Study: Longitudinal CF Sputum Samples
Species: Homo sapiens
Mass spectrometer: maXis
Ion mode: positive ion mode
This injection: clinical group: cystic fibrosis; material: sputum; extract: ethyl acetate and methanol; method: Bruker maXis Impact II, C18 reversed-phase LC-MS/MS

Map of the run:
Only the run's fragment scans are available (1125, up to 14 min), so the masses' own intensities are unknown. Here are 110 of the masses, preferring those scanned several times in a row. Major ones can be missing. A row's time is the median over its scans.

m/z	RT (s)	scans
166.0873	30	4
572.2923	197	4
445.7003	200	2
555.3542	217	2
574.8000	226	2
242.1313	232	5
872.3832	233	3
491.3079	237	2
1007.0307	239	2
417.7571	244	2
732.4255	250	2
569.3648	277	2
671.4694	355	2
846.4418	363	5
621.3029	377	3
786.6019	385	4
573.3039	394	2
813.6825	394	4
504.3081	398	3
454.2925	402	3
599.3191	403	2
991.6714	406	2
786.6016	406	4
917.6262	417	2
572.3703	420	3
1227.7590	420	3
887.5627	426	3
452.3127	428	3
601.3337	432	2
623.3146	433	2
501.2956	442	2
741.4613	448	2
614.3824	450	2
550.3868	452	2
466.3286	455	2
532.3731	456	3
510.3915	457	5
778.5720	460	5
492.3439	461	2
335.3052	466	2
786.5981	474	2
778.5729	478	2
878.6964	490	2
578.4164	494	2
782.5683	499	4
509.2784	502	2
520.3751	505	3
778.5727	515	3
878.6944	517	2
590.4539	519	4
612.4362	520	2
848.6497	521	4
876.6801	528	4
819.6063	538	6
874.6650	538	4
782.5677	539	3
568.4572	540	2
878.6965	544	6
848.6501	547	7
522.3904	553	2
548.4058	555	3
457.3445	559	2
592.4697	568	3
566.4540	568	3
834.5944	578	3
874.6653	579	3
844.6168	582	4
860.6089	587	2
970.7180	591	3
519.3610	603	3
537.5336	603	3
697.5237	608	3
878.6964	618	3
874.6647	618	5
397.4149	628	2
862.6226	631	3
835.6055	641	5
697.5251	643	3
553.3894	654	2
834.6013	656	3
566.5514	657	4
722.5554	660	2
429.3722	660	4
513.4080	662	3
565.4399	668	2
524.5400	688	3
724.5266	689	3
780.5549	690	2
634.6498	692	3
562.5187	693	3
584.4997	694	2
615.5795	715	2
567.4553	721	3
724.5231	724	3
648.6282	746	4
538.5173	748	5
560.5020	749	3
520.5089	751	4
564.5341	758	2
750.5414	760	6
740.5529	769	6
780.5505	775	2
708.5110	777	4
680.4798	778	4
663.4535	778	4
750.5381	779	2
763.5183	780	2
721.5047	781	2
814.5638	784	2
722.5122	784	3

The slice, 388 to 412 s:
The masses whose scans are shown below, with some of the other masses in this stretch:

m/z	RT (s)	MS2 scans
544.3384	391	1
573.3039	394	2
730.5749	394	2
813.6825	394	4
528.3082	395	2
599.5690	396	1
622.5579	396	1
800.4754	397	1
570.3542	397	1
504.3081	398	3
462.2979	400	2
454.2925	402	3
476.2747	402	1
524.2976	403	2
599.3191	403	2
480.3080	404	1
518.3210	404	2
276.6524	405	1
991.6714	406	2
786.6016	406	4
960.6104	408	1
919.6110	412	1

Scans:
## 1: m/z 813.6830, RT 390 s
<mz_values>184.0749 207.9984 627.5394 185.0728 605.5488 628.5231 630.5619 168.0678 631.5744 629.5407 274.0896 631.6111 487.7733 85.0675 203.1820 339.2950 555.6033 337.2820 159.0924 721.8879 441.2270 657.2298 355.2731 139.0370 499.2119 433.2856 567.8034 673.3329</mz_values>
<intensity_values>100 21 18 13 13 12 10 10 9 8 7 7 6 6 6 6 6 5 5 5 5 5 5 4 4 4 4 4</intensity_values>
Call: Fragments are those of a sphingomyelin. Mass fits SM 42:2;O2, C47H93N2O6P, as [M+H]+. Only the total of carbons and double bonds is known.
Assigned peaks: 207.9984 = C5H7NO6P+; 337.2820 = C20H37N2O2+

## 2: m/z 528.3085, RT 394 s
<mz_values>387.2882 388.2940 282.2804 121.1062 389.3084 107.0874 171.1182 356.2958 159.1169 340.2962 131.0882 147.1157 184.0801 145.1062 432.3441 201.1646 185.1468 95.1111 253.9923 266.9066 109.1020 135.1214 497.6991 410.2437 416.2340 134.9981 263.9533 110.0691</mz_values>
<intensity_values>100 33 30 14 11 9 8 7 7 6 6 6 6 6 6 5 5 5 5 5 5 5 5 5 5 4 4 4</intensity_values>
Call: lysophosphatidylethanolamine; LPE 22:5; C27H46NO7P; [M+H]+.
Assigned peaks: 107.0874 = C8H11+; 109.1020 = C8H13+; 147.1157 = C11H15+; 159.1169 = C12H15+; 171.1182 = C13H15+; 201.1646 = C15H21+; 282.2804 = C18H36NO+; 356.2958 = C24H38NO+; 387.2882 = C25H39O3+; 389.3084 = C25H41O3+; 410.2437 = C22H37NO4P+; 416.2340 = C24H35NO3P+; 432.3441 = C27H46NO3+

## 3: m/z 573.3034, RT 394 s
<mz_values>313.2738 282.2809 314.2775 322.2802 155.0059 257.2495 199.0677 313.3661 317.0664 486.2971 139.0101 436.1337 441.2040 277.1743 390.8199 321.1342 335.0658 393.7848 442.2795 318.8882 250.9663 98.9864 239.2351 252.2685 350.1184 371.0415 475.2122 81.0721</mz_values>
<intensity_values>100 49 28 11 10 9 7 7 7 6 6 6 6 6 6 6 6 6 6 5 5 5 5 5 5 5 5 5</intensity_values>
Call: A weak lead: LPI 16:0, C25H49O12P, [M+H]+.
Assigned peaks: 239.2351 = C16H31O+; 257.2495 = C16H33O2+; 313.2738 = C19H37O3+; 317.0664 = C9H18O10P+; 321.1342 = C10H26O9P+; 441.2040 = C22H34O7P+; 475.2122 = C22H36O9P+

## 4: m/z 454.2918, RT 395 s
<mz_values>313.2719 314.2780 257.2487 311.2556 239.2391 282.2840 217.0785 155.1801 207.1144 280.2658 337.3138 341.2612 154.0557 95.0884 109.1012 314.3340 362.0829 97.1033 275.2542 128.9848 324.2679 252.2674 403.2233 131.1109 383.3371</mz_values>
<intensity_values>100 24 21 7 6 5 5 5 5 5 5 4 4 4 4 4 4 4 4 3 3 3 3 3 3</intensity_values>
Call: lysophosphatidylethanolamine; LPE 16:0; C21H44NO7P; [M+H]+.
Assigned peaks: 109.1012 = C8H13+; 155.1801 = C11H23+; 207.1144 = C9H20O3P+; 239.2391 = C16H31O+; 257.2487 = C16H33O2+; 280.2658 = C18H34NO+; 311.2556 = C19H35O3+; 313.2719 = C19H37O3+

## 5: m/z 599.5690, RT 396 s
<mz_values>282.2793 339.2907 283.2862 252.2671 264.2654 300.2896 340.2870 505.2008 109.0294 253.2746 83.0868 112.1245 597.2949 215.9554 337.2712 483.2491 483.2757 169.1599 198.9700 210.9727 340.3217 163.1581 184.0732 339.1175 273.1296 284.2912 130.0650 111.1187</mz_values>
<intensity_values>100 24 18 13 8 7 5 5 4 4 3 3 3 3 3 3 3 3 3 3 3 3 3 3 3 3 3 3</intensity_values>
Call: Tentative composition C36H75N2O4+.
Assigned peaks: 109.0294 = C6H5O2+; 252.2671 = C17H34N+; 282.2793 = C18H36NO+; 300.2896 = C18H38NO2+

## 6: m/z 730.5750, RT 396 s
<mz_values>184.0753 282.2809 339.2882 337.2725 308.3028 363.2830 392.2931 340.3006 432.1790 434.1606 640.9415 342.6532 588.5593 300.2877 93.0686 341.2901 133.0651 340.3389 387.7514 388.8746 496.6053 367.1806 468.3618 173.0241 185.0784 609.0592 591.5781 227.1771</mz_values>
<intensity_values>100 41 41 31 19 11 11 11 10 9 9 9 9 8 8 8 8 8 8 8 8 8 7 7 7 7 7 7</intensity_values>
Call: Tentative composition C41H81NO7P+. Likely class: Glycerophospholipids.
Assigned peaks: 93.0686 = C7H9+; 133.0651 = C9H9O+; 227.1771 = C17H23+; 282.2809 = C18H36NO+; 300.2877 = C18H38NO2+; 337.2725 = C21H37O3+; 339.2882 = C21H39O3+; 340.3006 = C24H38N+; 468.3618 = C27H51NO3P+; 591.5781 = C39H75O3+

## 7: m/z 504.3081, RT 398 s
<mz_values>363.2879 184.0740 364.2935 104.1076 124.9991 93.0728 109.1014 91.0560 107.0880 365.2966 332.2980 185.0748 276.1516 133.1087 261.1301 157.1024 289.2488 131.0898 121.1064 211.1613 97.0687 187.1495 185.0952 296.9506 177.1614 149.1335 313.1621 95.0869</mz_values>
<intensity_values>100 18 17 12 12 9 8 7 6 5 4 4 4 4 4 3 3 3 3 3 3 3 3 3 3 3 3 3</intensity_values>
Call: Ion formula C25H47NO7P+; adduct and structure open. Likely class: Glycerophospholipids.
Assigned peaks: 91.0560 = C7H7+; 104.1076 = C5H14NO+; 109.1014 = C8H13+; 124.9991 = C2H6O4P+; 332.2980 = C22H38NO+; 363.2879 = C23H39O3+

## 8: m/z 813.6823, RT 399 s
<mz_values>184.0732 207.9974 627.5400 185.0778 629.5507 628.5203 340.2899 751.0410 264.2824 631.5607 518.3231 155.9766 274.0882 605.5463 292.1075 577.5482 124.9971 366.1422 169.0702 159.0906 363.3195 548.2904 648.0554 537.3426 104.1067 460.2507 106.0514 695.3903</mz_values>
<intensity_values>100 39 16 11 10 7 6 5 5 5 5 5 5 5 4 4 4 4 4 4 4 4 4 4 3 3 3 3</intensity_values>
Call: Lipid: SM 42:2;O2 (C47H93N2O6P, [M+H]+). Only the total of carbons and double bonds is known.
Assigned peaks: 124.9971 = C4HN2O3+

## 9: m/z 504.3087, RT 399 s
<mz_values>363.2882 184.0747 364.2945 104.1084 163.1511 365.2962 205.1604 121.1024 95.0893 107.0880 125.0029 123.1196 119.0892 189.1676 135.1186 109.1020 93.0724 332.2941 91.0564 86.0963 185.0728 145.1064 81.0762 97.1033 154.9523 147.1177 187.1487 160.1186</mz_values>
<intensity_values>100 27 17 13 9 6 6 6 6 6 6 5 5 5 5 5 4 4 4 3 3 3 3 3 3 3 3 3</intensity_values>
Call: Ion formula C25H47NO7P+; adduct and structure open.
Assigned peaks: 104.1084 = C5H14NO+; 109.1020 = C8H13+; 121.1024 = C9H13+; 135.1186 = C10H15+; 205.1604 = C14H21O+; 332.2941 = C22H38NO+; 363.2882 = C23H39O3+

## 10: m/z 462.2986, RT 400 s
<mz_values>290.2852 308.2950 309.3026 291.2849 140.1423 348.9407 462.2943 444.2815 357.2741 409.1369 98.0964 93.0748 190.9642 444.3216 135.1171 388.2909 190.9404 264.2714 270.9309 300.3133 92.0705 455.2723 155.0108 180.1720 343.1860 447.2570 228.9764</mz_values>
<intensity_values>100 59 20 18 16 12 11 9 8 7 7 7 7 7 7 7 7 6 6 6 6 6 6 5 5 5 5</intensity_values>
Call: Likely the lipid LPE O-18:3 (C23H44NO6P, [M+H]+).
Assigned peaks: 92.0705 = C3H10NO2+; 98.0964 = C6H12N+; 135.1171 = C10H15+; 140.1423 = C9H18N+; 155.0108 = C3H8O5P+; 264.2714 = C18H34N+; 290.2852 = C20H36N+; 308.2950 = C20H38NO+; 462.2943 = C23H45NO6P+ (precursor)

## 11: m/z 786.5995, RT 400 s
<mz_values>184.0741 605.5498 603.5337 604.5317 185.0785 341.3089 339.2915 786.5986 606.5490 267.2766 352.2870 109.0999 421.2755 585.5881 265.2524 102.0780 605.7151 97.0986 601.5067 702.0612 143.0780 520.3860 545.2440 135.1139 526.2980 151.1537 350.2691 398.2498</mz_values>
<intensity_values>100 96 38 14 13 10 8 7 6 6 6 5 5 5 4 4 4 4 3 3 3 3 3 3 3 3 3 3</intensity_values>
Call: PC 36:2, C44H84NO8P, [M+H]+; phosphatidylcholine by its class-specific fragments.
Assigned peaks: 109.0999 = C8H13+; 265.2524 = C18H33O+; 339.2915 = C21H39O3+; 352.2870 = C21H38NO3+; 585.5881 = C37H77O4+; 604.5317 = C38H70NO4+; 605.5498 = C39H73O4+; 606.5490 = C38H72NO4+; 786.5986 = C44H85NO8P+ (precursor)

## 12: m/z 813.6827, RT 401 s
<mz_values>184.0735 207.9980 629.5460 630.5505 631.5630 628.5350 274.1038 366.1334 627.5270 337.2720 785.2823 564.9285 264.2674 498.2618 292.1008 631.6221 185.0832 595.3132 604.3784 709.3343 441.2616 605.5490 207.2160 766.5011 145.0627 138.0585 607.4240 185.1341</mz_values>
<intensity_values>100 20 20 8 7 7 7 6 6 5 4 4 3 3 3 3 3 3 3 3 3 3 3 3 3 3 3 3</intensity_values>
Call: [M+H]+ of SM 42:2;O2, C47H93N2O6P (rule-based lipid annotation).

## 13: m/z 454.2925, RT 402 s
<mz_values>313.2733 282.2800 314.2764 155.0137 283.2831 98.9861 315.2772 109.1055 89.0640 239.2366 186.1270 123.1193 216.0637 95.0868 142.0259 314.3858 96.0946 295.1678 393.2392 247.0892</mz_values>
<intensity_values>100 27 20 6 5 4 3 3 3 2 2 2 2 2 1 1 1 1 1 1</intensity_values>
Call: Lipid: LPE 16:0 (C21H44NO7P, [M+H]+).
Assigned peaks: 282.2800 = C18H36NO+; 313.2733 = C19H37O3+

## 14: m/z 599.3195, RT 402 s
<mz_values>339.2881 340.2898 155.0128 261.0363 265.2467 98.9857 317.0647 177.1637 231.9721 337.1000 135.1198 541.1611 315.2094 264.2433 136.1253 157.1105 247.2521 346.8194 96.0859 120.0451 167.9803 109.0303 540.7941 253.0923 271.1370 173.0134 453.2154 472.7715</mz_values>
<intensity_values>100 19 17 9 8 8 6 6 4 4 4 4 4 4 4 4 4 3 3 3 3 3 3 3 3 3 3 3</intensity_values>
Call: Likely the lipid LPI 18:1 (C27H51O12P, [M+H]+).
Assigned peaks: 98.9857 = H4O4P+; 177.1637 = C13H21+; 339.2881 = C21H39O3+

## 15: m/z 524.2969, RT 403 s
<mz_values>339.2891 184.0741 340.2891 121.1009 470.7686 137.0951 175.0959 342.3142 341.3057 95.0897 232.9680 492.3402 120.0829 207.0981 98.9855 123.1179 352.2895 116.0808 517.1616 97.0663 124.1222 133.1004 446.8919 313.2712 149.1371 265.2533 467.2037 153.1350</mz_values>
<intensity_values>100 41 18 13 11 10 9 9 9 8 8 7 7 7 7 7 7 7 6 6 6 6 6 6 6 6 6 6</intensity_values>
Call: C24H47NO9P+; most likely C24H46NO9P as [M+H]+. No structure assigned. Likely class: Glycerophospholipids.
Assigned peaks: 97.0663 = C6H9O+; 98.9855 = H4O4P+; 121.1009 = C9H13+; 123.1179 = C9H15+; 133.1004 = C10H13+; 137.0951 = C9H13O+; 175.0959 = C8H15O4+; 265.2533 = C18H33O+; 313.2712 = C19H37O3+; 339.2891 = C21H39O3+; 341.3057 = C21H41O3+

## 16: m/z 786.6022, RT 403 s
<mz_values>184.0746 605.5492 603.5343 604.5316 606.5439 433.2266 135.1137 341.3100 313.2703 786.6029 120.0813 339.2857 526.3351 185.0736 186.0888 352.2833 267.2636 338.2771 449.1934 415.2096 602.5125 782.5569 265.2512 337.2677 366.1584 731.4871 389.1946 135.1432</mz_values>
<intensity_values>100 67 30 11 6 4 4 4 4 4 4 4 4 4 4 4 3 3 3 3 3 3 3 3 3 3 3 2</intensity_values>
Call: Fragments are those of a phosphatidylcholine. Mass fits PC 36:2, C44H84NO8P, as [M+H]+.
Assigned peaks: 603.5343 = C39H71O4+; 604.5316 = C38H70NO4+; 786.6029 = C44H85NO8P+ (precursor)

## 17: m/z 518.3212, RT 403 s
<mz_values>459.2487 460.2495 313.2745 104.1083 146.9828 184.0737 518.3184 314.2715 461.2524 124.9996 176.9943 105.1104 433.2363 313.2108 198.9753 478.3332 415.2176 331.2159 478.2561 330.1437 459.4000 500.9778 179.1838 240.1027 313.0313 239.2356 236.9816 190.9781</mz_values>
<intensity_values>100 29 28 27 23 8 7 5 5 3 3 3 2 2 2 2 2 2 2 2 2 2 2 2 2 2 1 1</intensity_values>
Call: Lipid LPC 16:0 (C24H50NO7P, [M+Na]+); chains and positions are not fixed.
Assigned peaks: 104.1083 = C5H14NO+; 313.2745 = C19H37O3+; 314.2715 = C18H36NO3+; 459.2487 = C21H41NaO7P+; 518.3184 = C24H50NNaO7P+ (precursor)

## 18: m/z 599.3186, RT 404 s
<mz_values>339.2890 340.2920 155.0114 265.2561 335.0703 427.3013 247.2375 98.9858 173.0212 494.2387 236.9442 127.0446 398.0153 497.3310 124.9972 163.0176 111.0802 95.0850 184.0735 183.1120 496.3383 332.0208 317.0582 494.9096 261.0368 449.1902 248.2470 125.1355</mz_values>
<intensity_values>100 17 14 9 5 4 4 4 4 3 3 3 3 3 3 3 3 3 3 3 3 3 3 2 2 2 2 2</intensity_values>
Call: C27H52O12P+; most likely C27H51O12P as [M+H]+. No structure assigned. Likely class: Glycerophospholipids.
Assigned peaks: 335.0703 = C9H20O11P+; 339.2890 = C21H39O3+

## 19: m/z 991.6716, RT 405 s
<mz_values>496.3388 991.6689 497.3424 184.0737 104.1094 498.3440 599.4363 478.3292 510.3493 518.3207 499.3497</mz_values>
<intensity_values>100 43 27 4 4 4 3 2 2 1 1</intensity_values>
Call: Comes out with scan 17, and together they fit one molecule, C24H50NO7P, as [M+Na]+ there and [2M+H]+ here. The ion is then C48H101N2O14P2+.

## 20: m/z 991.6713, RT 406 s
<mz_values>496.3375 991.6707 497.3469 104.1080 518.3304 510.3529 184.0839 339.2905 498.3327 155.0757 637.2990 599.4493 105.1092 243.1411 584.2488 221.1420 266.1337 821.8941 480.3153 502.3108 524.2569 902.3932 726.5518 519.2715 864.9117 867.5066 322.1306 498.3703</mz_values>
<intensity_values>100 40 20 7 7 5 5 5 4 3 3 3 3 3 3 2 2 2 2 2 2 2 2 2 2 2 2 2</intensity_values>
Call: Appears at about the same time as scan 17, and together they fit one molecule, C24H50NO7P, as [M+Na]+ there and [2M+H]+ here. The ion is then C48H101N2O14P2+.
Assigned peaks: 104.1080 = C5H14NO+; 991.6707 = C48H101N2O14P2+ (precursor)

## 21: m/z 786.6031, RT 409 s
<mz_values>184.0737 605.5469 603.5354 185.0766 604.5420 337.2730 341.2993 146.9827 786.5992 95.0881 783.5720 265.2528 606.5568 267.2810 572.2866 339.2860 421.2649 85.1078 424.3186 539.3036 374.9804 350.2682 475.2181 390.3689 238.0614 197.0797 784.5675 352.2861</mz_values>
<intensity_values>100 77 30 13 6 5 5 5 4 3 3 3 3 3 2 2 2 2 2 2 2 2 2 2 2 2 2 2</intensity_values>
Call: Ion formula C44H85NO8P+; adduct and structure open. Likely class: Glycerophospholipids.
Assigned peaks: 146.9827 = C4H4O4P+; 337.2730 = C21H37O3+; 603.5354 = C39H71O4+; 786.5992 = C44H85NO8P+ (precursor)

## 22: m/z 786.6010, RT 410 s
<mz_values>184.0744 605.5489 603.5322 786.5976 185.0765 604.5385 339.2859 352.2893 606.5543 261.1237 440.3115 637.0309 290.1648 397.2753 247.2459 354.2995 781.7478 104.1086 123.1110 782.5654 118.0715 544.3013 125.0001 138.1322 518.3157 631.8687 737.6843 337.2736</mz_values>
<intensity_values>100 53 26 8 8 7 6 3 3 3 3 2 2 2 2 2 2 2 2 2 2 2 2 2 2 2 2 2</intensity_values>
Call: Lipid: PC 36:2 (C44H84NO8P, [M+H]+).
Assigned peaks: 339.2859 = C21H39O3+; 786.5976 = C44H85NO8P+ (precursor)

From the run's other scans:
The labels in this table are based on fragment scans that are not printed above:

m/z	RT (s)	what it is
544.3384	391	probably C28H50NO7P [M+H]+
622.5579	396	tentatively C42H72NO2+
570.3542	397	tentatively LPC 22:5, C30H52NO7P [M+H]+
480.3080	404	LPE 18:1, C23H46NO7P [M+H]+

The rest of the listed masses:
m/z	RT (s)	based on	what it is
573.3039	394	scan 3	tentatively LPI 16:0, C25H49O12P [M+H]+
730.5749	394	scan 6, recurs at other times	tentatively C41H81NO7P+ (perhaps background, or a peak's tail)
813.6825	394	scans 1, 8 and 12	SM 42:2;O2, C47H93N2O6P [M+H]+
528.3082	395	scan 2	LPE 22:5, C27H46NO7P [M+H]+
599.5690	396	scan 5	tentatively C36H75N2O4+
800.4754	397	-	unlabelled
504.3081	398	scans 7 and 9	C25H47NO7P+
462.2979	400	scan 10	likely LPE O-18:3, C23H44NO6P [M+H]+
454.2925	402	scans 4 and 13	LPE 16:0, C21H44NO7P [M+H]+
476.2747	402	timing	probably [M+Na]+ of the molecule that gives 454.2925 (LPE 16:0)
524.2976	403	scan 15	probably C24H46NO9P [M+H]+
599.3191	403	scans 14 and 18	likely LPI 18:1, C27H51O12P [M+H]+
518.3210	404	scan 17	LPC 16:0, C24H50NO7P [M+Na]+
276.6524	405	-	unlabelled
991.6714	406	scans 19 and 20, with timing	probably [2M+H]+ of the molecule that gives 518.3210 (LPC 16:0)
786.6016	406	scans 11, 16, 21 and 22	PC 36:2, C44H84NO8P [M+H]+
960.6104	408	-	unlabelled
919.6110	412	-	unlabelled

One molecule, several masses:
- At 402 s, 2 masses probably come from one molecule, LPE 16:0 (C21H44NO7P): 454.2925 [M+H]+ and 476.2747 [M+Na]+.
- At 404 s, 2 masses probably come from one molecule, LPC 16:0 (C24H50NO7P): 518.3210 [M+Na]+ and 991.6714 [2M+H]+.